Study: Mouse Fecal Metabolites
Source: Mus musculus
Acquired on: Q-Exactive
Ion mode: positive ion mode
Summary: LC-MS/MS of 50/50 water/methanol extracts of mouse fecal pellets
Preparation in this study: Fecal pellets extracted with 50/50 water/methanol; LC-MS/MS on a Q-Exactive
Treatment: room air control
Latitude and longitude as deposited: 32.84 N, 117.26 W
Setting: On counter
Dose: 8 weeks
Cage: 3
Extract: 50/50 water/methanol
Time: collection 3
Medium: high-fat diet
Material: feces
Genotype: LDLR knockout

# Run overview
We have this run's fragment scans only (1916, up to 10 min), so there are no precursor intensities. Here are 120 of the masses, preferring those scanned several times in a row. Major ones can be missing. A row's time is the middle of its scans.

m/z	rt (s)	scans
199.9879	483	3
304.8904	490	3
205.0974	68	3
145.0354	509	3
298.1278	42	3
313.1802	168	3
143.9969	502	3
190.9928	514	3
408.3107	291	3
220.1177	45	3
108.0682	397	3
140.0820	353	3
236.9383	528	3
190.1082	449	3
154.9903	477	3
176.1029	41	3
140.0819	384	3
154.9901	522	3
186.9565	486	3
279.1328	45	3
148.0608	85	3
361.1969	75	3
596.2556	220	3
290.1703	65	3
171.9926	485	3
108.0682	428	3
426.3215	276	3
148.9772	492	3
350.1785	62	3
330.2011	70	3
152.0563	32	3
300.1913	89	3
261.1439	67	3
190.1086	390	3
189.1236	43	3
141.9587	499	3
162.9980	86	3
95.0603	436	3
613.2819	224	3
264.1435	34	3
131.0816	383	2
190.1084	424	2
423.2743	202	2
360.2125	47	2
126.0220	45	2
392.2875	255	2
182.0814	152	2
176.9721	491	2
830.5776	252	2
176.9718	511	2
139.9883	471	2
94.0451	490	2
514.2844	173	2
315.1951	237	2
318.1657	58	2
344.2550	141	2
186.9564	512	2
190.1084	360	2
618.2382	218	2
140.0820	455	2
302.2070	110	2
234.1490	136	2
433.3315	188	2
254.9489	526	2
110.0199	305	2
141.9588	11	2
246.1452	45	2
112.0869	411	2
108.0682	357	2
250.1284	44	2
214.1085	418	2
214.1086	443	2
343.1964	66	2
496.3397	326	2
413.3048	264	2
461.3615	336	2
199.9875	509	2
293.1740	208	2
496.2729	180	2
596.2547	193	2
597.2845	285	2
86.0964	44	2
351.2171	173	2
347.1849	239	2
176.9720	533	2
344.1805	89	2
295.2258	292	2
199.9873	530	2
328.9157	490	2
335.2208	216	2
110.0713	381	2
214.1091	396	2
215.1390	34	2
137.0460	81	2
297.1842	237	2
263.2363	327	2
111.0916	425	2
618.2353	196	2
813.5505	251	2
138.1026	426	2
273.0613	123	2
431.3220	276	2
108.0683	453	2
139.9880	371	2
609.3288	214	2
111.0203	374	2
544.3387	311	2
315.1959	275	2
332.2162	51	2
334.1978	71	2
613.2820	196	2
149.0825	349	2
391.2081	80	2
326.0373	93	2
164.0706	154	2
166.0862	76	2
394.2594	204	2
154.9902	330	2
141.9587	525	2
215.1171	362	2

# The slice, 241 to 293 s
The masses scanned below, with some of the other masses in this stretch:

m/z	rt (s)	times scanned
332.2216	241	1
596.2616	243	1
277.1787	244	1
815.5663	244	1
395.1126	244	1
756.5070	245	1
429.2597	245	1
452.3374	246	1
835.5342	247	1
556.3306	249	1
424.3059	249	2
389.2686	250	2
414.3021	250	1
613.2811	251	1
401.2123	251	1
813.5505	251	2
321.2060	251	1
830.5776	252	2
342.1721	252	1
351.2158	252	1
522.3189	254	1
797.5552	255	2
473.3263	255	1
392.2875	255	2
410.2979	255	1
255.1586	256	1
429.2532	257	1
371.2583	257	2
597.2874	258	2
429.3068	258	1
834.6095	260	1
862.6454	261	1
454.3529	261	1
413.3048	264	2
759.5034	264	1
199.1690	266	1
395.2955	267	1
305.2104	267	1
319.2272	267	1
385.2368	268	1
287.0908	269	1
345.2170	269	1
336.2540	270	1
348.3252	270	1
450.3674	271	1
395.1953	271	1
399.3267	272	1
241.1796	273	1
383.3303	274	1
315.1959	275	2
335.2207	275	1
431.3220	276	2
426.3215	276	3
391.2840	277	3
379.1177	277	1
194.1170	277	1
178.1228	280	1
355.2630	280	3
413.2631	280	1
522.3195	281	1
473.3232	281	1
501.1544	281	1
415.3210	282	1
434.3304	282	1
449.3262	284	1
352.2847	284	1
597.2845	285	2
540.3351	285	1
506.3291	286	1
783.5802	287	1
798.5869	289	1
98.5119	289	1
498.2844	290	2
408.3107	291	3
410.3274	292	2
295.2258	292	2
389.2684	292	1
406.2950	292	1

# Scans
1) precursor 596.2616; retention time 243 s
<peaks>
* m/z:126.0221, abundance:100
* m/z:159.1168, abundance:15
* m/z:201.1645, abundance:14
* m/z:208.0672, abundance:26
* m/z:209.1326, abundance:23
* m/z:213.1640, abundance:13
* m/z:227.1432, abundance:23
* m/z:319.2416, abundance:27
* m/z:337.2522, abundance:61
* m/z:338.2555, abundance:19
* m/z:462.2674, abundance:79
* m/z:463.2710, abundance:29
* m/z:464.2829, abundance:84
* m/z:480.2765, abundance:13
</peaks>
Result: Fragments with one fitting formula: 159.1168 C12H15+. No formula scored well. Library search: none.

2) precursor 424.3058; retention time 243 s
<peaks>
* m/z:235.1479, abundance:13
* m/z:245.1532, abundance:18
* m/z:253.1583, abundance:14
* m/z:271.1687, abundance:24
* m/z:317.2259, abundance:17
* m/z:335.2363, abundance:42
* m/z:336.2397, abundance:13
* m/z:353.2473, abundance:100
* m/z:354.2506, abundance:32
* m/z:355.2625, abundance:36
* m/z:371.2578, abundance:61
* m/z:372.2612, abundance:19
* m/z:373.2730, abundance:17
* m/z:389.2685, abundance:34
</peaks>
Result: [M+NH4]+ of C24H38O5; best candidate, uncertain: 7-Ketodeoxycholic acid, CC(CCC(=O)O)C1CCC2C3C(=O)CC4CC(O)CCC4(C)C3CC(O)C12C. Estimated probability 0.64.
Ranked candidates for C24H38O5 [M+NH4]+:
  7-Ketodeoxycholic acid, CC(CCC(=O)O)C1CCC2C3C(=O)CC4CC(O)CCC4(C)C3CC(O)C12C, p=0.64
  not listed, p=0.36
Assigned peaks:
  m/z 335.2363 C24H31O+
  m/z 353.2473 C24H33O2+
  m/z 371.2578 C24H35O3+ loss of 2 H2O + NH3
  m/z 389.2685 C24H37O4+ loss of H2O + NH3

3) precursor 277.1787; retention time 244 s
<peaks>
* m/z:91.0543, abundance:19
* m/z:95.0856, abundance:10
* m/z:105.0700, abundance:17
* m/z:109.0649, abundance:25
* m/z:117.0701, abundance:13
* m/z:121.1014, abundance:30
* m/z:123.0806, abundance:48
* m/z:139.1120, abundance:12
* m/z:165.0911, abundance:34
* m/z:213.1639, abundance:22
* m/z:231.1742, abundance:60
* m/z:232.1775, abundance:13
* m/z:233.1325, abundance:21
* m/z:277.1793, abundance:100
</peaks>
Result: [M+H]+ of C17H24O3; best candidate, uncertain: 13-Keto-8(14)-Podocarpen-18-oic acid, CC1(C(=O)O)CCCC2(C)C3CCC(=O)C=C3CCC12. Estimated probability 0.61.
Ranked candidates for C17H24O3 [M+H]+:
  13-Keto-8(14)-Podocarpen-18-oic acid, CC1(C(=O)O)CCCC2(C)C3CCC(=O)C=C3CCC12, p=0.61
  not listed, p=0.39
Assigned peaks:
  m/z 91.0543 C7H7+
  m/z 95.0856 C7H11+
  m/z 105.0700 C8H9+
  m/z 109.0649 C7H9O+
  m/z 117.0701 C9H9+
  m/z 121.1014 C9H13+
  m/z 123.0806 C8H11O+
  m/z 139.1120 C9H15O+
  m/z 165.0911 C10H13O2+
  m/z 213.1639 C16H21+ loss of CH2O2 + H2O
  m/z 231.1742 C16H23O+ loss of CH2O2
  m/z 277.1793 precursor

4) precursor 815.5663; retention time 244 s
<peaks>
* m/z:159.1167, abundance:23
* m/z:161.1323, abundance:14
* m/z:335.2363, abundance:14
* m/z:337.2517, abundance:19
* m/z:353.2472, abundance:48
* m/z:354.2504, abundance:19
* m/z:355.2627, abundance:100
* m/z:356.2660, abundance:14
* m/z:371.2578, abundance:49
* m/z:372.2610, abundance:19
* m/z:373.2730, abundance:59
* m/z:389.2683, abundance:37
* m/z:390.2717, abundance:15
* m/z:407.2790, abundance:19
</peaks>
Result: Fragments with one fitting formula: 161.1323 C12H17+, 159.1167 C12H15+. No formula scored well. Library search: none.

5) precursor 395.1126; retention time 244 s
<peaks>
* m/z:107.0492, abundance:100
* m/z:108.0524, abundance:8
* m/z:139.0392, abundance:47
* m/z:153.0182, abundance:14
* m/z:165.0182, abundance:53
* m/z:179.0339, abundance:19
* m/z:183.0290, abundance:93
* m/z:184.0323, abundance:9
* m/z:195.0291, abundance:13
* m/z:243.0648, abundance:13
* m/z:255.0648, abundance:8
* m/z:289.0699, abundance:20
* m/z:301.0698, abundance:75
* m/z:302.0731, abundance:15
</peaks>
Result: Likely formula C22H18O7 ([M+H]+, ion C22H19O7+). Estimated probability 0.99.
Ranked candidates for C22H18O7 [M+H]+:
  O=C1c2c(O)cc(O)c(Cc3ccccc3O)c2OC(c2ccc(O)cc2)C1O (in silico), p=0.11
  Gericudranin E, O=C1c2c(cc(O)c(Cc3ccc(O)cc3)c2O)OC(c2ccc(O)cc2)C1O, p=0.04
  O=C1c2c(cc(O)c(Cc3ccccc3O)c2O)OC(c2ccc(O)cc2)C1O (in silico), p=0.03
  not listed, p=0.82
Assigned peaks:
  m/z 107.0492 C7H7O+
  m/z 139.0392 C7H7O3+
  m/z 153.0182 C7H5O4+
  m/z 165.0182 C8H5O4+
  m/z 179.0339 C9H7O4+
  m/z 183.0290 C8H7O5+
  m/z 195.0291 C9H7O5+
  m/z 243.0648 C14H11O4+
  m/z 255.0648 C15H11O4+
  m/z 289.0699 C15H13O6+
  m/z 301.0698 C16H13O6+ loss of C6H6O

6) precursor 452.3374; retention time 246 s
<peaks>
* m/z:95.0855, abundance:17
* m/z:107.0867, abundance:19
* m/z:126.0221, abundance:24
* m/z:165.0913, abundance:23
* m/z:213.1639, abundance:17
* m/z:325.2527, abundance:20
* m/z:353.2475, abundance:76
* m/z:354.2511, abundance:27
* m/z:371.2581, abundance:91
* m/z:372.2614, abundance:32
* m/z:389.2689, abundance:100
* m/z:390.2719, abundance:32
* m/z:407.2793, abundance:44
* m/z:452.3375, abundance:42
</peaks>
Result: Best ion formula, uncertain: C26H46NO5+. Estimated probability 0.63.
Ranked candidates for C26H42O5 [M+NH4]+:
  CCOC(=O)CCC(C)C1CCC2C3C(O)CC4CC(O)CCC4(C)C3CC(=O)C12C (in silico), p=0.06
  CCOC(=O)CCC(C)C1CCC2C3C(=O)CC4CC(O)CCC4(C)C3CC(O)C12C, p=0.05
  COC(=O)CCC(C)C1CCC2C3C(=O)C(OC)C4CC(O)CCC4(C)C3CCC12C, p=0.04
  not listed, p=0.85
Assigned peaks:
  m/z 95.0855 C7H11+
  m/z 107.0867 C8H11+
  m/z 165.0913 C10H13O2+
  m/z 213.1639 C16H21+
  m/z 325.2527 C23H33O+
  m/z 353.2475 C24H33O2+
  m/z 371.2581 C24H35O3+
  m/z 389.2689 C24H37O4+
  m/z 407.2793 C24H39O5+ loss of C2H7N
  m/z 452.3375 precursor

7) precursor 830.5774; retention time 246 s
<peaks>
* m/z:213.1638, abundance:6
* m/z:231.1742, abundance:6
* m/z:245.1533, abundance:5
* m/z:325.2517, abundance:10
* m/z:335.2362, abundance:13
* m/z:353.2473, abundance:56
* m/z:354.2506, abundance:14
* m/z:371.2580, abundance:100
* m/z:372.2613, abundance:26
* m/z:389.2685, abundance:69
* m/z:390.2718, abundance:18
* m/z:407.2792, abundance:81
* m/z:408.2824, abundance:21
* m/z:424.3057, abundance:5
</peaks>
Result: Comes out with scan 2, and together they fit one molecule, C24H38O5, as [M+NH4]+ there and [2M+NH4]+ here. From this scan alone: [2M+NH4]+ of C24H38O5; probably 3-Dehydrocholic acid, CC(CCC(=O)O)C1CCC2C3C(O)CC4CC(=O)CCC4(C)C3CC(O)C12C or a near isomer. Estimated probability 0.77. Class: Steroids and steroid derivatives. Another ion of the same compound would help confirm this.
Assigned peaks:
  m/z 213.1638 C16H21+
  m/z 231.1742 C16H23O+
  m/z 245.1533 C16H21O2+
  m/z 325.2517 C23H33O+
  m/z 335.2362 C24H31O+
  m/z 353.2473 C24H33O2+
  m/z 371.2580 C24H35O3+
  m/z 389.2685 C24H37O4+
  m/z 407.2792 C24H39O5+
  m/z 424.3057 C24H42NO5+

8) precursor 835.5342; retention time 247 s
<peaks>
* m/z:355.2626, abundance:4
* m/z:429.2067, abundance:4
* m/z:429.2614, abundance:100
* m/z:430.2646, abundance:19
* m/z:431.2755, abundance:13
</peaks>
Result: Elutes with scan 2, and the two masses fit one molecule, C24H38O5, as [M+NH4]+ there and [2M+Na]+ here. The ion is then C48H76NaO10+.

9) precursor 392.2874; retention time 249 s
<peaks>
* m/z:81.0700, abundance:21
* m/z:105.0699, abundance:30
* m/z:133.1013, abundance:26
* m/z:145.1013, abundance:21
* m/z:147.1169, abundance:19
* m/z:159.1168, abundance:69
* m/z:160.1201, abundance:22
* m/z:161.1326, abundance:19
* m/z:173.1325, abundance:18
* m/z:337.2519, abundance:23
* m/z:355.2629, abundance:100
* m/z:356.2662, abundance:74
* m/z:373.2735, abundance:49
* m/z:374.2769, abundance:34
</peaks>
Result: Likely formula C24H38O4 ([M+H]+, ion C24H39O4+). The selected precursor is its M+1 isotope peak. Estimated probability 0.76.

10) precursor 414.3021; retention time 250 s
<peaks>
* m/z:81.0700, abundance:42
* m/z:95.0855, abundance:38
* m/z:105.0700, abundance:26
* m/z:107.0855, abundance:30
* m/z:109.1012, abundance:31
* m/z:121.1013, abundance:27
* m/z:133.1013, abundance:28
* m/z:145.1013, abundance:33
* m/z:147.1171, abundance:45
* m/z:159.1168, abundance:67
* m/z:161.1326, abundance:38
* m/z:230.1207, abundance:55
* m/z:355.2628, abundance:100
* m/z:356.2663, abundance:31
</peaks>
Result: Tentatively Glycoursodeoxycholic acid, CC(CCC(=O)NCC(=O)O)C1CCC2C3C(O)CC4CC(O)CCC4(C)C3CCC12C or a related isomer (C26H43NO5, [M+H-2H2O]+). Estimated probability 0.69.
Ranked candidates:
  Glycoursodeoxycholic acid, CC(CCC(=O)NCC(=O)O)C1CCC2C3C(O)CC4CC(O)CCC4(C)C3CCC12C as [M+H-2H2O]+, p=0.20
  Glycohyodeoxycholic acid, CC(CCC(=O)NCC(=O)O)C1CCC2C3CC(O)C4CC(O)CCC4(C)C3CCC12C as [M+H-2H2O]+, p=0.08
  CC(CCC(=O)O)C1CCC2C3C(O)CC4CC(OC(=O)CN)CCC4(C)C3CCC12C as [M+H-2H2O]+, p=0.07
  CC(CCC(=O)NCC(=O)O)C1CCC2C3CC=C4CC(O)CCC4(C)C3CCC12C as [M+H-H2O]+, p=0.04
  not listed, p=0.61
Assigned peaks:
  m/z 81.0700 C6H9+
  m/z 95.0855 C7H11+
  m/z 105.0700 C8H9+
  m/z 107.0855 C8H11+
  m/z 109.1012 C8H13+
  m/z 121.1013 C9H13+
  m/z 133.1013 C10H13+
  m/z 145.1013 C11H13+
  m/z 147.1171 C11H15+
  m/z 159.1168 C12H15+
  m/z 161.1326 C12H17+
  m/z 355.2628 C24H35O2+ loss of C2H5NO

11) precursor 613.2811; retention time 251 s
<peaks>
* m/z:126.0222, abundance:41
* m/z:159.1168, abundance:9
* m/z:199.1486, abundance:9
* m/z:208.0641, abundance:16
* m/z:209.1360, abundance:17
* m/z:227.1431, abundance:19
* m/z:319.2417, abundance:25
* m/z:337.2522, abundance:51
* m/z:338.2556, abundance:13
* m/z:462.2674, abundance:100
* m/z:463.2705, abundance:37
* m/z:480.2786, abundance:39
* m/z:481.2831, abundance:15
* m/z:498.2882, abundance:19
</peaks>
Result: Tentatively 3-Sulfocholyltaurine, CC(CCC(=O)NCCS(=O)(=O)O)C1CCC2C3C(O)CC4CC(OS(=O)(=O)O)CCC4(C)C3CC(O)C12C or a related isomer (C26H45NO10S2, [M+NH4]+). Estimated probability 0.52.
Ranked candidates for C26H45NO10S2 [M+NH4]+:
  3-Sulfocholyltaurine, CC(CCC(=O)NCCS(=O)(=O)O)C1CCC2C3C(O)CC4CC(OS(=O)(=O)O)CCC4(C)C3CC(O)C12C, p=0.28
  CC(CCC(=O)NCCS(=O)(=O)O)C1CCC2C3C(OS(=O)(=O)O)CC4CC(O)CCC4(C)C3CC(O)C12C, p=0.14
  CC(CCC(=O)NCCS(=O)(=O)O)C1CCC2C3C(O)CC4CC(O)CCC4(C)C3CC(OS(=O)(=O)O)C12C (in silico), p=0.03
  not listed, p=0.55
Assigned peaks:
  m/z 126.0222 C2H8NO3S+
  m/z 159.1168 C12H15+
  m/z 199.1486 C15H19+
  m/z 208.0641 C7H14NO4S+
  m/z 209.1360 C13H21S+
  m/z 227.1431 C16H19O+
  m/z 498.2882 C23H48NO6S2+

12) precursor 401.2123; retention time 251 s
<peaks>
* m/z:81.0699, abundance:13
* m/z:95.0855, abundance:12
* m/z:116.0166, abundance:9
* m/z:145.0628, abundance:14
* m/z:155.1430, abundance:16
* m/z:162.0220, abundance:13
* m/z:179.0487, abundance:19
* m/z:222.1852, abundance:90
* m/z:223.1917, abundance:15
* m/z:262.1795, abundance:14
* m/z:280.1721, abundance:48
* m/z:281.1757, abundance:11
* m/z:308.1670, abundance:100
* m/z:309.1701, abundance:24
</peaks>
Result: Likely formula C19H32N2O5S ([M+H]+, ion C19H33N2O5S+). Estimated probability 0.79. Class: Carboxylic acids and derivatives.
Assigned peaks:
  m/z 81.0699 C6H9+
  m/z 95.0855 C7H11+
  m/z 116.0166 C4H6NOS+
  m/z 155.1430 C10H19O+
  m/z 162.0220 C5H8NO3S+
  m/z 222.1852 C14H24NO+
  m/z 262.1795 C16H24NO2+
  m/z 280.1721 C16H26NOS+
  m/z 308.1670 C17H26NO2S+ loss of C2H7NO3

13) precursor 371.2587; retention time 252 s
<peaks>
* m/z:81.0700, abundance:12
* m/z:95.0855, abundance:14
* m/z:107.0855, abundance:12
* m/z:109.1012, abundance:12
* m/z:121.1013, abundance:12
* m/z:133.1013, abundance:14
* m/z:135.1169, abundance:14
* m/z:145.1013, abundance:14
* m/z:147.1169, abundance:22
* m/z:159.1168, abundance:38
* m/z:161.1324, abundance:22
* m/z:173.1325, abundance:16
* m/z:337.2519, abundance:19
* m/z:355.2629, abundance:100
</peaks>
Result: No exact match. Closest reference: Muricholic acid, CC(CCC(=O)O)C1CCC2C3C(O)C(O)C4CC(O)CCC4(C)C3CCC12C ([M+H-2H2O]+ 373.2737), shifted by -2.0157 (-H2). Ion formula C24H35O3+. The scaffold is a hypothesis.
Assigned peaks:
  m/z 81.0700 C6H9+
  m/z 95.0855 C7H11+
  m/z 107.0855 C8H11+
  m/z 109.1012 C8H13+
  m/z 121.1013 C9H13+
  m/z 133.1013 C10H13+
  m/z 135.1169 C10H15+
  m/z 145.1013 C11H13+
  m/z 147.1169 C11H15+
  m/z 159.1168 C12H15+
  m/z 161.1324 C12H17+
  m/z 173.1325 C13H17+

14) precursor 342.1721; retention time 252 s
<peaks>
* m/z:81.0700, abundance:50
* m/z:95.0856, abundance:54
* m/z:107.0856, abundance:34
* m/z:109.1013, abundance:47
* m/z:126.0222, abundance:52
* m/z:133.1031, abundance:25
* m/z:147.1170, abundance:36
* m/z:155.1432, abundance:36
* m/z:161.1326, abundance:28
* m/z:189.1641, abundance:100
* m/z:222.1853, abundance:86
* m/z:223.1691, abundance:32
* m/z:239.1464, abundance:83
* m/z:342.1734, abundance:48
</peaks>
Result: Best ion formula, uncertain: C17H28NO4S+. Estimated probability 0.77.
Assigned peaks:
  m/z 81.0700 C6H9+
  m/z 95.0856 C7H11+
  m/z 107.0856 C8H11+
  m/z 109.1013 C8H13+
  m/z 126.0222 C2H8NO3S+
  m/z 147.1170 C11H15+
  m/z 155.1432 C10H19O+
  m/z 161.1326 C12H17+
  m/z 189.1641 C14H21+
  m/z 222.1853 C14H24NO+
  m/z 223.1691 C14H23O2+
  m/z 239.1464 C14H23OS+
  m/z 342.1734 precursor

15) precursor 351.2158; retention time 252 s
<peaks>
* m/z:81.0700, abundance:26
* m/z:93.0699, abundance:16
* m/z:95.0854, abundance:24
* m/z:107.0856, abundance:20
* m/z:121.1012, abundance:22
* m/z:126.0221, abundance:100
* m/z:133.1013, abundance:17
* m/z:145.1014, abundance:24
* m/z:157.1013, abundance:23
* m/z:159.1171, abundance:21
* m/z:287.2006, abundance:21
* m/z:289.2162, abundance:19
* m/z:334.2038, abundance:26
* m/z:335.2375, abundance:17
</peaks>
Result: Composition C20H31O5+; not identified further. Estimated probability 0.98.
Assigned peaks:
  m/z 81.0700 C6H9+
  m/z 93.0699 C7H9+
  m/z 95.0854 C7H11+
  m/z 107.0856 C8H11+
  m/z 121.1012 C9H13+
  m/z 133.1013 C10H13+
  m/z 145.1014 C11H13+
  m/z 157.1013 C12H13+
  m/z 159.1171 C12H15+
  m/z 287.2006 C19H27O2+ loss of CH2O2 + H2O
  m/z 289.2162 C19H29O2+ loss of CH2O3

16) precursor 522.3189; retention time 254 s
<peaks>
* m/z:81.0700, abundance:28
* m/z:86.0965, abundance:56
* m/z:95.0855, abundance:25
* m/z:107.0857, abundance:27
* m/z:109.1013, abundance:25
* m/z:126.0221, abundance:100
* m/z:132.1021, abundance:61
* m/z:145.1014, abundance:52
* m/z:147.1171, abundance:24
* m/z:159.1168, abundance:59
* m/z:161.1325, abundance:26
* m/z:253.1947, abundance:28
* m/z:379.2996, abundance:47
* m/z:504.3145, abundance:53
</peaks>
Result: Fragments with one fitting formula: 161.1325 C12H17+, 159.1168 C12H15+, 147.1171 C11H15+, 145.1014 C11H13+, 109.1013 C8H13+, 107.0857 C8H11+, 95.0855 C7H11+, 86.0965 C5H12N+, 81.0700 C6H9+. No formula scored well. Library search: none.

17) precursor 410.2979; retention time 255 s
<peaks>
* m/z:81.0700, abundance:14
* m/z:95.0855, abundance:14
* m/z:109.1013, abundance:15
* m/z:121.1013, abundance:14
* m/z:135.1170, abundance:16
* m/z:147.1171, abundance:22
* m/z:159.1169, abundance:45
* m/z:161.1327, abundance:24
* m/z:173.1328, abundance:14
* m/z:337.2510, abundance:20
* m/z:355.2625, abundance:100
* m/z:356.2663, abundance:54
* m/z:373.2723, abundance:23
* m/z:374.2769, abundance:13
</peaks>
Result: [M+H]+ of C24H40O5; probably Muricholic acid, CC(CCC(=O)O)C1CCC2C3C(O)C(O)C4CC(O)CCC4(C)C3CCC12C or a near isomer. The selected precursor is its M+1 isotope peak. Estimated probability 0.86.

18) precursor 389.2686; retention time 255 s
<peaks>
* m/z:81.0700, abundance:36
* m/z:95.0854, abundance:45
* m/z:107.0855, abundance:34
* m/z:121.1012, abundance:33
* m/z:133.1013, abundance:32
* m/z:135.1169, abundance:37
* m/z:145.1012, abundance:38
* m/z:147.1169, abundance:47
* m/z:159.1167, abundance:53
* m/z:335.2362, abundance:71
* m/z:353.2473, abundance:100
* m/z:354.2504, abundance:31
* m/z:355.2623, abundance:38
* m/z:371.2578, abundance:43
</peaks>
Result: Comes out with scan 7, and together they fit one molecule, C24H38O5, as [2M+NH4]+ there and [M+H-H2O]+ here. So this ion is probably C24H37O4+.
Assigned peaks:
  m/z 81.0700 C6H9+
  m/z 95.0854 C7H11+
  m/z 107.0855 C8H11+
  m/z 121.1012 C9H13+
  m/z 133.1013 C10H13+
  m/z 135.1169 C10H15+
  m/z 145.1012 C11H13+
  m/z 147.1169 C11H15+
  m/z 159.1167 C12H15+
  m/z 335.2362 C24H31O+ loss of 3 H2O
  m/z 353.2473 C24H33O2+ loss of 2 H2O
  m/z 371.2578 C24H35O3+ loss of H2O

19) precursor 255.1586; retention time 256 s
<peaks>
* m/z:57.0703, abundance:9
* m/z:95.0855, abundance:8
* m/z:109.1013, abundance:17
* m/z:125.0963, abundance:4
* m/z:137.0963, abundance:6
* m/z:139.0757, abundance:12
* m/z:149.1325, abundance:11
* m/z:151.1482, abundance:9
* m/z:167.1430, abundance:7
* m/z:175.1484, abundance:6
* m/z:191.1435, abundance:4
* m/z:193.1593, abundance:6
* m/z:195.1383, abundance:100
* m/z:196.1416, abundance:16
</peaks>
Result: Likely formula C14H22O4 ([M+H]+, ion C14H23O4+). Estimated probability 0.89.
Assigned peaks:
  m/z 57.0703 C4H9+
  m/z 95.0855 C7H11+
  m/z 109.1013 C8H13+
  m/z 125.0963 C8H13O+
  m/z 137.0963 C9H13O+
  m/z 139.0757 C8H11O2+
  m/z 149.1325 C11H17+
  m/z 151.1482 C11H19+
  m/z 167.1430 C11H19O+ loss of C3H4O3
  m/z 175.1484 C13H19+ loss of CH4O4
  m/z 193.1593 C13H21O+ loss of CH2O3
  m/z 195.1383 C12H19O2+ loss of C2H4O2

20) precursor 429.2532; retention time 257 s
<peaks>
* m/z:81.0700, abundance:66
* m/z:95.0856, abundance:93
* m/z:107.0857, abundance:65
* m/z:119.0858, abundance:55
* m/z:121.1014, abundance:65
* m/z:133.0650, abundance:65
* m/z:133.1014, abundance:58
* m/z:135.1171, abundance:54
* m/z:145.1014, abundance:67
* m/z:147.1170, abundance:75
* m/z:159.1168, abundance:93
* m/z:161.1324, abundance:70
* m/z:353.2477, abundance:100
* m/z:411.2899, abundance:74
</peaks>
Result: Fragments with one fitting formula: 161.1324 C12H17+, 159.1168 C12H15+, 147.1170 C11H15+, 145.1014 C11H13+, 135.1171 C10H15+, 133.1014 C10H13+, 121.1014 C9H13+, 119.0858 C9H11+, 107.0857 C8H11+, 95.0856 C7H11+, 81.0700 C6H9+. Candidate ion formulas, none certain: C28H33N2O2+, score 0.15. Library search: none.

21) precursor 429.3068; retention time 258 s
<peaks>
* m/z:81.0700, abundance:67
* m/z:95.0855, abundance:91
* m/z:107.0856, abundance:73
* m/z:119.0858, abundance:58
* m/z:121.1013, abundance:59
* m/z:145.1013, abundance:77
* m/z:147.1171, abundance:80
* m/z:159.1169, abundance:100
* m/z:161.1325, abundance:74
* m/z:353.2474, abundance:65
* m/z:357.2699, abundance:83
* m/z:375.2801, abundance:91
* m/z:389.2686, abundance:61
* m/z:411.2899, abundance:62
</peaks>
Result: Best ion formula, uncertain: C21H41N4O5+. This spectrum alone may not be enough to confirm it. Estimated probability 0.53.
Assigned peaks:
  m/z 81.0700 C6H9+
  m/z 95.0855 C7H11+
  m/z 107.0856 C8H11+
  m/z 119.0858 C9H11+
  m/z 121.1013 C9H13+
  m/z 145.1013 C11H13+
  m/z 147.1171 C11H15+
  m/z 159.1169 C12H15+
  m/z 161.1325 C12H17+

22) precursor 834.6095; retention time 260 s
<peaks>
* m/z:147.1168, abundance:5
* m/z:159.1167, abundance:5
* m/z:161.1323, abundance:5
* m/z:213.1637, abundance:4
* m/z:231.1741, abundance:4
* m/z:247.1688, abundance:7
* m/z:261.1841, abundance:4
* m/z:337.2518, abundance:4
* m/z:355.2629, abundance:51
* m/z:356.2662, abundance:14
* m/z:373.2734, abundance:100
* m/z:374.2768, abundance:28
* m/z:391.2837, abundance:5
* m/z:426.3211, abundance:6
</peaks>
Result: Composition C48H84NO10+; not identified further. Estimated probability 0.95.
Assigned peaks:
  m/z 147.1168 C11H15+
  m/z 159.1167 C12H15+
  m/z 161.1323 C12H17+
  m/z 213.1637 C16H21+
  m/z 247.1688 C16H23O2+
  m/z 337.2518 C24H33O+
  m/z 355.2629 C24H35O2+
  m/z 373.2734 C24H37O3+
  m/z 391.2837 C24H39O4+
  m/z 426.3211 C24H44NO5+

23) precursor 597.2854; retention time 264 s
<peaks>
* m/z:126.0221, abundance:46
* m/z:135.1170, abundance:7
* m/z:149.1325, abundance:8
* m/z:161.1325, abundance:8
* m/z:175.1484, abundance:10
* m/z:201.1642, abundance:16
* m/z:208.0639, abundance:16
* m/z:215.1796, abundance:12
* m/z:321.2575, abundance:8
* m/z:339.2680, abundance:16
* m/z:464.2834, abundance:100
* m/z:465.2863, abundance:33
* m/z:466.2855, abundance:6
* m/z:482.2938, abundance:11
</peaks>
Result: [M+NH4]+ of C26H45NO9S2: Taurochenodeoxycholic acid 3-sulfate, CC(CCC(=O)NCCS(=O)(=O)O)C1CCC2C3C(O)CC4CC(OS(=O)(=O)O)CCC4(C)C3CCC12C, or an isomer much like it. Estimated probability 0.91. Class: Steroids and steroid derivatives.
Ranked candidates for C26H45NO9S2 [M+NH4]+:
  Taurochenodeoxycholic acid 3-sulfate, CC(CCC(=O)NCCS(=O)(=O)O)C1CCC2C3C(O)CC4CC(OS(=O)(=O)O)CCC4(C)C3CCC12C, p=0.38
  Taurochenodeoxycholic acid 7-sulfate, CC(CCC(=O)NCCS(=O)(=O)O)C1CCC2C3C(OS(=O)(=O)O)CC4CC(O)CCC4(C)C3CCC12C, p=0.12
  taurodeoxycholic acid 3-sulfate, CC(CCC(=O)NCCS(=O)(=O)O)C1CCC2C3CCC4CC(OS(=O)(=O)O)CCC4(C)C3CC(O)C12C, p=0.09
  not listed, p=0.41
Assigned peaks:
  m/z 126.0221 C2H8NO3S+
  m/z 135.1170 C10H15+
  m/z 149.1325 C11H17+
  m/z 161.1325 C12H17+
  m/z 175.1484 C13H19+
  m/z 201.1642 C15H21+
  m/z 208.0639 C7H14NO4S+
  m/z 215.1796 C16H23+
  m/z 339.2680 C24H35O+
  m/z 482.2938 C23H48NO5S2+

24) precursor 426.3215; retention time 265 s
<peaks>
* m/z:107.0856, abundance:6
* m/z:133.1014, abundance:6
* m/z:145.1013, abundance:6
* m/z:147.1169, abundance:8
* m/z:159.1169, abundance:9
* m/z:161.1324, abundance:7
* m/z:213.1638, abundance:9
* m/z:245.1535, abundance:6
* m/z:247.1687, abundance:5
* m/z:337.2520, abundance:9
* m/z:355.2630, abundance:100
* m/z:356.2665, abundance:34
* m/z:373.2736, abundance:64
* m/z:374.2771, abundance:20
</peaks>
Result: C24H40O5, seen as [M+NH4]+. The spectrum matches cholic acid, C1(O)CCC2(C)C(C1)CC(O)C1C2CC(O)C2(C)C(C(C)CCC(=O)O)CCC12 (MSI level 2).
Assigned peaks:
  m/z 107.0856 C8H11+
  m/z 133.1014 C10H13+
  m/z 145.1013 C11H13+
  m/z 147.1169 C11H15+
  m/z 159.1169 C12H15+
  m/z 161.1324 C12H17+
  m/z 213.1638 C16H21+
  m/z 337.2520 C24H33O+
  m/z 355.2630 C24H35O2+
  m/z 373.2736 C24H37O3+ loss of 2 H2O + NH3

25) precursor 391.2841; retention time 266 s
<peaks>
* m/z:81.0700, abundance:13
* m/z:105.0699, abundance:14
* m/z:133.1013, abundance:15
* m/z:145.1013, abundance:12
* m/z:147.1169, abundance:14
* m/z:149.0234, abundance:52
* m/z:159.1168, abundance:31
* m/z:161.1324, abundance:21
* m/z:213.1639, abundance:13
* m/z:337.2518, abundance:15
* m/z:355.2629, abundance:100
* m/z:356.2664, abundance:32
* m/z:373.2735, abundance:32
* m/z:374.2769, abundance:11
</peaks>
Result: Composition C24H39O4+; not identified further. Estimated probability 1.00.
Assigned peaks:
  m/z 81.0700 C6H9+
  m/z 105.0699 C8H9+
  m/z 133.1013 C10H13+
  m/z 145.1013 C11H13+
  m/z 147.1169 C11H15+
  m/z 149.0234 C8H5O3+
  m/z 159.1168 C12H15+
  m/z 161.1324 C12H17+
  m/z 213.1639 C16H21+
  m/z 337.2518 C24H33O+ loss of 3 H2O
  m/z 355.2629 C24H35O2+ loss of 2 H2O
  m/z 373.2735 C24H37O3+ loss of H2O

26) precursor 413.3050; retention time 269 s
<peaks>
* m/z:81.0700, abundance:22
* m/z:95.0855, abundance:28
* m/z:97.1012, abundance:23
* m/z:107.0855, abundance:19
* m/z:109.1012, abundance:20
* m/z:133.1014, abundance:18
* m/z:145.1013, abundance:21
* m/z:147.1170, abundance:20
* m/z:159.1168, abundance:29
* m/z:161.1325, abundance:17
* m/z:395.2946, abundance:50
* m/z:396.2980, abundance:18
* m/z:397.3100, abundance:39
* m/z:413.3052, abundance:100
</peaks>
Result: Composition C27H41O3+; not identified further. Estimated probability 1.00.
Assigned peaks:
  m/z 81.0700 C6H9+
  m/z 95.0855 C7H11+
  m/z 97.1012 C7H13+
  m/z 107.0855 C8H11+
  m/z 109.1012 C8H13+
  m/z 133.1014 C10H13+
  m/z 145.1013 C11H13+
  m/z 147.1170 C11H15+
  m/z 159.1168 C12H15+
  m/z 161.1325 C12H17+
  m/z 395.2946 C27H39O2+ loss of H2O
  m/z 413.3052 precursor

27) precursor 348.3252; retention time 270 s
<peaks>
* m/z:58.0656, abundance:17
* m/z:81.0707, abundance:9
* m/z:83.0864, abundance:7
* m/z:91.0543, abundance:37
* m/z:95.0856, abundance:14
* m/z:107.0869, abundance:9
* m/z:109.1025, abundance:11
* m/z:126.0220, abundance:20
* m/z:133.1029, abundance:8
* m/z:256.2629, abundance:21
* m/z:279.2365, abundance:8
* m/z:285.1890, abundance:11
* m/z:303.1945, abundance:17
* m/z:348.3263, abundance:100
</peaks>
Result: Likely formula C23H42NO ([M]+, ion C23H42NO+). Estimated probability 0.85.
Ranked candidates for C23H42NO [M]+:
  C[N+](C)(CCCCCCCCCCCCCCO)Cc1ccccc1 (in silico), p=0.17
  not listed, p=0.83
Assigned peaks:
  m/z 58.0656 C3H8N+
  m/z 81.0707 C6H9+
  m/z 83.0864 C6H11+
  m/z 91.0543 C7H7+
  m/z 95.0856 C7H11+
  m/z 256.2629 C16H34NO+ loss of C7H8
  m/z 348.3263 precursor

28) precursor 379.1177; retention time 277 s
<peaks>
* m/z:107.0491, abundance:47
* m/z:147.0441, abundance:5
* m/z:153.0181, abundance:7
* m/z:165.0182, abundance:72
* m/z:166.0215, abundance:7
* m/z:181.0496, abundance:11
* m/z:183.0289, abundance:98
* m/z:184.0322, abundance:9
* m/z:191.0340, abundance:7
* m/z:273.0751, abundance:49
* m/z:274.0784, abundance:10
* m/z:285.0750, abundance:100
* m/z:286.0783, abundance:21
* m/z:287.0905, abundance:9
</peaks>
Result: Likely formula C22H18O6 ([M+H]+, ion C22H19O6+). Estimated probability 1.00.
Ranked candidates for C22H18O6 [M+H]+:
  Phelligrin A, O=C1CC(c2ccc(O)cc2)Oc2cc(O)c(Cc3ccccc3O)c(O)c21, p=0.13
  O=C1CC(c2ccc(O)cc2)Oc2c(Cc3ccccc3O)c(O)cc(O)c21 (in silico), p=0.04
  not listed, p=0.83
Assigned peaks:
  m/z 107.0491 C7H7O+
  m/z 147.0441 C9H7O2+
  m/z 153.0181 C7H5O4+
  m/z 165.0182 C8H5O4+
  m/z 181.0496 C9H9O4+
  m/z 183.0289 C8H7O5+
  m/z 191.0340 C10H7O4+
  m/z 273.0751 C15H13O5+
  m/z 285.0750 C16H13O5+ loss of C6H6O
  m/z 287.0905 C16H15O5+ loss of C6H4O

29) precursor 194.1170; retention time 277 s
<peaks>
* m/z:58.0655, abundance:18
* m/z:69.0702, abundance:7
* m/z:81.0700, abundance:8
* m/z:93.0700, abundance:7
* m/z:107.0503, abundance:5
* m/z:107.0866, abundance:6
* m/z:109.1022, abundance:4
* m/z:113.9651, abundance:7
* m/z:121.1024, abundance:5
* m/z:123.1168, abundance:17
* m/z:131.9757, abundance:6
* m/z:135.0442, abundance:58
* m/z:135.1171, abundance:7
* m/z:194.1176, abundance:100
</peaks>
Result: Composition C11H16NO2+; not identified further. Estimated probability 1.00.
Assigned peaks:
  m/z 58.0655 C3H8N+
  m/z 69.0702 C5H9+
  m/z 81.0700 C6H9+
  m/z 93.0700 C7H9+
  m/z 107.0503 C7H7O+ loss of C4H9NO
  m/z 107.0866 C8H11+ loss of C3H5NO2
  m/z 109.1022 C8H13+ loss of C3H3NO2
  m/z 123.1168 C9H15+ loss of C2HNO2
  m/z 135.0442 C8H7O2+ loss of C3H9N
  m/z 135.1171 C10H15+ loss of CHNO2
  m/z 194.1176 precursor

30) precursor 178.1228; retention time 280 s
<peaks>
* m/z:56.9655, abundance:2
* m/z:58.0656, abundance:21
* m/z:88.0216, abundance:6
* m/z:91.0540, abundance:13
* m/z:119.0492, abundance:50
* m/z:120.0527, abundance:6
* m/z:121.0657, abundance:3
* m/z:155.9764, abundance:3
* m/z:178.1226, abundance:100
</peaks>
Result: Composition C11H16NO+; not identified further. Estimated probability 1.00.
Ranked candidates for C11H16NO [M]+:
  (3-formylphenyl)methyl-trimethylazanium, C[N+](C)(C)Cc1cccc(C=O)c1, p=0.28
  (2-formylphenyl)methyl-trimethylazanium, C[N+](C)(C)Cc1ccccc1C=O, p=0.27
  trimethyl(phenacyl)azanium, C[N+](C)(C)CC(=O)c1ccccc1, p=0.16
  (4-formylphenyl)methyl-trimethylazanium, C[N+](C)(C)Cc1ccc(C=O)cc1, p=0.04
  not listed, p=0.25
Assigned peaks:
  m/z 58.0656 C3H8N+
  m/z 91.0540 C7H7+ loss of C4H9NO
  m/z 119.0492 C8H7O+ loss of C3H9N
  m/z 121.0657 C8H9O+ loss of C3H7N
  m/z 178.1226 precursor

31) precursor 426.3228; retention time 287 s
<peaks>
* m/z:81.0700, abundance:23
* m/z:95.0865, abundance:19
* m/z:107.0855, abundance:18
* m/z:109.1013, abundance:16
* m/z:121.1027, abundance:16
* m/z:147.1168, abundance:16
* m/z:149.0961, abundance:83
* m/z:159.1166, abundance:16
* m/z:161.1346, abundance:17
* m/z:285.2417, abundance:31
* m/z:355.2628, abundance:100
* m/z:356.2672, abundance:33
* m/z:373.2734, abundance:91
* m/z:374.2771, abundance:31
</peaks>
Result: C24H40O5, [M+NH4]+: cholic acid or an isomer (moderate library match). CC(CCC(=O)O)C1CCC2C3C(O)CC4CC(O)CCC4(C)C3CC(O)C12C.
Assigned peaks:
  m/z 81.0700 C6H9+
  m/z 95.0865 C7H11+
  m/z 107.0855 C8H11+
  m/z 147.1168 C11H15+
  m/z 159.1166 C12H15+
  m/z 355.2628 C24H35O2+
  m/z 373.2734 C24H37O3+ loss of 2 H2O + NH3

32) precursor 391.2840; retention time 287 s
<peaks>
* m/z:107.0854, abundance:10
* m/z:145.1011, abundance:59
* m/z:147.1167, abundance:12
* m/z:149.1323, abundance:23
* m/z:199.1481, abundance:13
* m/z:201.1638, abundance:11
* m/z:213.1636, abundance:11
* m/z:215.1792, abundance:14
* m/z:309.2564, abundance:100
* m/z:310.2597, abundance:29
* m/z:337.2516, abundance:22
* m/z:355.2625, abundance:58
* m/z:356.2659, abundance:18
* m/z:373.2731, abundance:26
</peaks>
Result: C24H38O4, seen as [M+H]+. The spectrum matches 12-Ketolithocholic acid, CC(CCC(=O)O)C1CCC2C3CCC4CC(O)CCC4(C)C3CC(=O)C12C (MSI level 2).
Assigned peaks:
  m/z 107.0854 C8H11+
  m/z 145.1011 C11H13+
  m/z 147.1167 C11H15+
  m/z 149.1323 C11H17+
  m/z 199.1481 C15H19+
  m/z 201.1638 C15H21+
  m/z 213.1636 C16H21+
  m/z 215.1792 C16H23+
  m/z 309.2564 C23H33+
  m/z 337.2516 C24H33O+ loss of 3 H2O
  m/z 355.2625 C24H35O2+ loss of 2 H2O
  m/z 373.2731 C24H37O3+ loss of H2O

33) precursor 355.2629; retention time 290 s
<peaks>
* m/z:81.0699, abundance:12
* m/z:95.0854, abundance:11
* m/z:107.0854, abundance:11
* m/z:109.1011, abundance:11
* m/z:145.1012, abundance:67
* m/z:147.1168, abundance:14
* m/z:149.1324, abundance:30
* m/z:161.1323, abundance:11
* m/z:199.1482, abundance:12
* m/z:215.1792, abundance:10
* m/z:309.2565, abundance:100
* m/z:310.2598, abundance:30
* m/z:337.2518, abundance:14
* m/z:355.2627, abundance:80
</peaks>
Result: Composition C24H35O2+; not identified further. May be an in-source fragment. Estimated probability 1.00.
Assigned peaks:
  m/z 81.0699 C6H9+
  m/z 95.0854 C7H11+
  m/z 107.0854 C8H11+
  m/z 109.1011 C8H13+
  m/z 145.1012 C11H13+
  m/z 147.1168 C11H15+
  m/z 149.1324 C11H17+
  m/z 161.1323 C12H17+
  m/z 199.1482 C15H19+
  m/z 215.1792 C16H23+
  m/z 309.2565 C23H33+ loss of CH2O2
  m/z 337.2518 C24H33O+ loss of H2O
  m/z 355.2627 precursor

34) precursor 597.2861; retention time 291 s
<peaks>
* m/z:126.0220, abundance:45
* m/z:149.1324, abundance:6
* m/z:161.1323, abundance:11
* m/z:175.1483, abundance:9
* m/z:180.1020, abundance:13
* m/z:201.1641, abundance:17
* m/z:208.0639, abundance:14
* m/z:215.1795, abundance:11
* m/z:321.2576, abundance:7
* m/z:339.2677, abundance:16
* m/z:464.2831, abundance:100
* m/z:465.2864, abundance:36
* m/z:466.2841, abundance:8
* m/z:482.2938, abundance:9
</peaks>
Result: [M+NH4]+ of C26H45NO9S2: Taurochenodeoxycholic acid 3-sulfate, CC(CCC(=O)NCCS(=O)(=O)O)C1CCC2C3C(O)CC4CC(OS(=O)(=O)O)CCC4(C)C3CCC12C, or an isomer much like it. Estimated probability 0.91.
Ranked candidates for C26H45NO9S2 [M+NH4]+:
  Taurochenodeoxycholic acid 3-sulfate, CC(CCC(=O)NCCS(=O)(=O)O)C1CCC2C3C(O)CC4CC(OS(=O)(=O)O)CCC4(C)C3CCC12C, p=0.38
  Taurochenodeoxycholic acid 7-sulfate, CC(CCC(=O)NCCS(=O)(=O)O)C1CCC2C3C(OS(=O)(=O)O)CC4CC(O)CCC4(C)C3CCC12C, p=0.12
  taurodeoxycholic acid 3-sulfate, CC(CCC(=O)NCCS(=O)(=O)O)C1CCC2C3CCC4CC(OS(=O)(=O)O)CCC4(C)C3CC(O)C12C, p=0.09
  not listed, p=0.41
Assigned peaks:
  m/z 126.0220 C2H8NO3S+
  m/z 149.1324 C11H17+
  m/z 161.1323 C12H17+
  m/z 175.1483 C13H19+
  m/z 180.1020 C10H14NO2+
  m/z 201.1641 C15H21+
  m/z 208.0639 C7H14NO4S+
  m/z 215.1795 C16H23+
  m/z 339.2677 C24H35O+
  m/z 466.2841 C22H44NO7S+
  m/z 482.2938 C23H48NO5S2+

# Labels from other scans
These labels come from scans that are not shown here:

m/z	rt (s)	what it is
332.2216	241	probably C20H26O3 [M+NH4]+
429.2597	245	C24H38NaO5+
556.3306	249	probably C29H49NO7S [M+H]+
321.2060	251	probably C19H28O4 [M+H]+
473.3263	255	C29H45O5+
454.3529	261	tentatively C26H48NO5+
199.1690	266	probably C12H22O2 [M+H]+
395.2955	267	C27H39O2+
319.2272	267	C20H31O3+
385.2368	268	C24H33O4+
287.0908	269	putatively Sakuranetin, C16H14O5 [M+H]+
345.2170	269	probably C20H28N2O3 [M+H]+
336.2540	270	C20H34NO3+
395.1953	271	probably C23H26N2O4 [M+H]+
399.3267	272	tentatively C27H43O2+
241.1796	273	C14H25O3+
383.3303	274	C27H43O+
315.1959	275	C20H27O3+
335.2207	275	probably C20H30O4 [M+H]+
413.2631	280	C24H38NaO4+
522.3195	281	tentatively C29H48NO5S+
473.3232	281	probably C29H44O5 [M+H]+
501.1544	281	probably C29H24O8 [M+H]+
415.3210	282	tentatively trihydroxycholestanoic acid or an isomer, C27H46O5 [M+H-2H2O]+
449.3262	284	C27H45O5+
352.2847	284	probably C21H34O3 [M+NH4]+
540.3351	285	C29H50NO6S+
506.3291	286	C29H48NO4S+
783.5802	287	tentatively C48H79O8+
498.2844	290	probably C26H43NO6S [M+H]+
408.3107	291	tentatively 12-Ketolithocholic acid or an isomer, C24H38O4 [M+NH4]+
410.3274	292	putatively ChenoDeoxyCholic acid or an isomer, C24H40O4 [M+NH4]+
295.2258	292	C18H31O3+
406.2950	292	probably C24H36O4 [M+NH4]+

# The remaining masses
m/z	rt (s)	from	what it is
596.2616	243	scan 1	no label
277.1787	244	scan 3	tentatively 13-Keto-8(14)-Podocarpen-18-oic acid, C17H24O3 [M+H]+
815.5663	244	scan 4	no label
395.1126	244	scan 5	probably C22H18O7 [M+H]+
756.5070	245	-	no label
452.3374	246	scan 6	tentatively C26H46NO5+
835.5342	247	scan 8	tentatively C48H76NaO10+
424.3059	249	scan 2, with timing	tentatively 7-Ketodeoxycholic acid, C24H38O5 [M+NH4]+, though it may just be [M+NH4]+ of the molecule that gives 830.5776 (likely 3-Dehydrocholic acid or an isomer)
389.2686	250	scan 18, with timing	probably [M+H-H2O]+ of the molecule that gives 830.5776 (likely 3-Dehydrocholic acid or an isomer)
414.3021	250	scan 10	tentatively Glycoursodeoxycholic acid or an isomer, C26H43NO5 [M+H-2H2O]+
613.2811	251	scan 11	tentatively 3-Sulfocholyltaurine or an isomer, C26H45NO10S2 [M+NH4]+
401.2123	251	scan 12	probably C19H32N2O5S [M+H]+
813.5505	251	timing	probably [2M+H]+ of the molecule that gives 830.5776 (likely 3-Dehydrocholic acid or an isomer)
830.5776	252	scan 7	likely 3-Dehydrocholic acid or an isomer, C24H38O5 [2M+NH4]+
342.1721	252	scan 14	tentatively C17H28NO4S+
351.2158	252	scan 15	C20H31O5+
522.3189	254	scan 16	no label
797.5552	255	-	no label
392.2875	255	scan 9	perhaps an isotope peak of C24H39O4+
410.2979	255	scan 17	perhaps an isotope peak of C24H41O5+
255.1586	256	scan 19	probably C14H22O4 [M+H]+
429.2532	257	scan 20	no label
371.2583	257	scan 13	C24H35O3+
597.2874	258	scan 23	Taurochenodeoxycholic acid 3-sulfate or an isomer, C26H45NO9S2 [M+NH4]+
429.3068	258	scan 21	tentatively C21H41N4O5+
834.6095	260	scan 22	C48H84NO10+
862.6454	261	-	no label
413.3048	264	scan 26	C27H41O3+
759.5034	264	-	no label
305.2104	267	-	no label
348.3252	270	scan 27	probably C23H42NO [M]+
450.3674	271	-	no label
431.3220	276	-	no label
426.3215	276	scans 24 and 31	putatively cholic acid, C24H40O5 [M+NH4]+
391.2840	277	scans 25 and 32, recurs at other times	putatively 12-Ketolithocholic acid, C24H38O4 [M+H]+ (perhaps background, or a peak's tail)
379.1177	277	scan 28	probably C22H18O6 [M+H]+
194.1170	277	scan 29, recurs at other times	C11H16NO2+ (perhaps background, or a peak's tail)
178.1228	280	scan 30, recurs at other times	C11H16NO+ (perhaps background, or a peak's tail)
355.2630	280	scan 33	C24H35O2+
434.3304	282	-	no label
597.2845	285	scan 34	Taurochenodeoxycholic acid 3-sulfate or an isomer, C26H45NO9S2 [M+NH4]+
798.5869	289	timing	probably [2M+NH4]+ of the molecule that gives 408.3107 (tentatively 12-Ketolithocholic acid or an isomer)
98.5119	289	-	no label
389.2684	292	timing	probably [M+H]+ of the molecule that gives 406.2950 (C24H36O4)

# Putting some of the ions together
- At 252 s, 3 masses probably come from one molecule, likely 3-Dehydrocholic acid or an isomer (C24H38O5): 830.5776 [2M+NH4]+, 389.2686 [M+H-H2O]+ and 813.5505 [2M+H]+.
- At 291 s, 2 masses probably come from one molecule, tentatively 12-Ketolithocholic acid or an isomer (C24H38O4): 408.3107 [M+NH4]+ and 798.5869 [2M+NH4]+.
- At 292 s, 2 masses probably come from one molecule, C24H36O4: 406.2950 [M+NH4]+ and 389.2684 [M+H]+.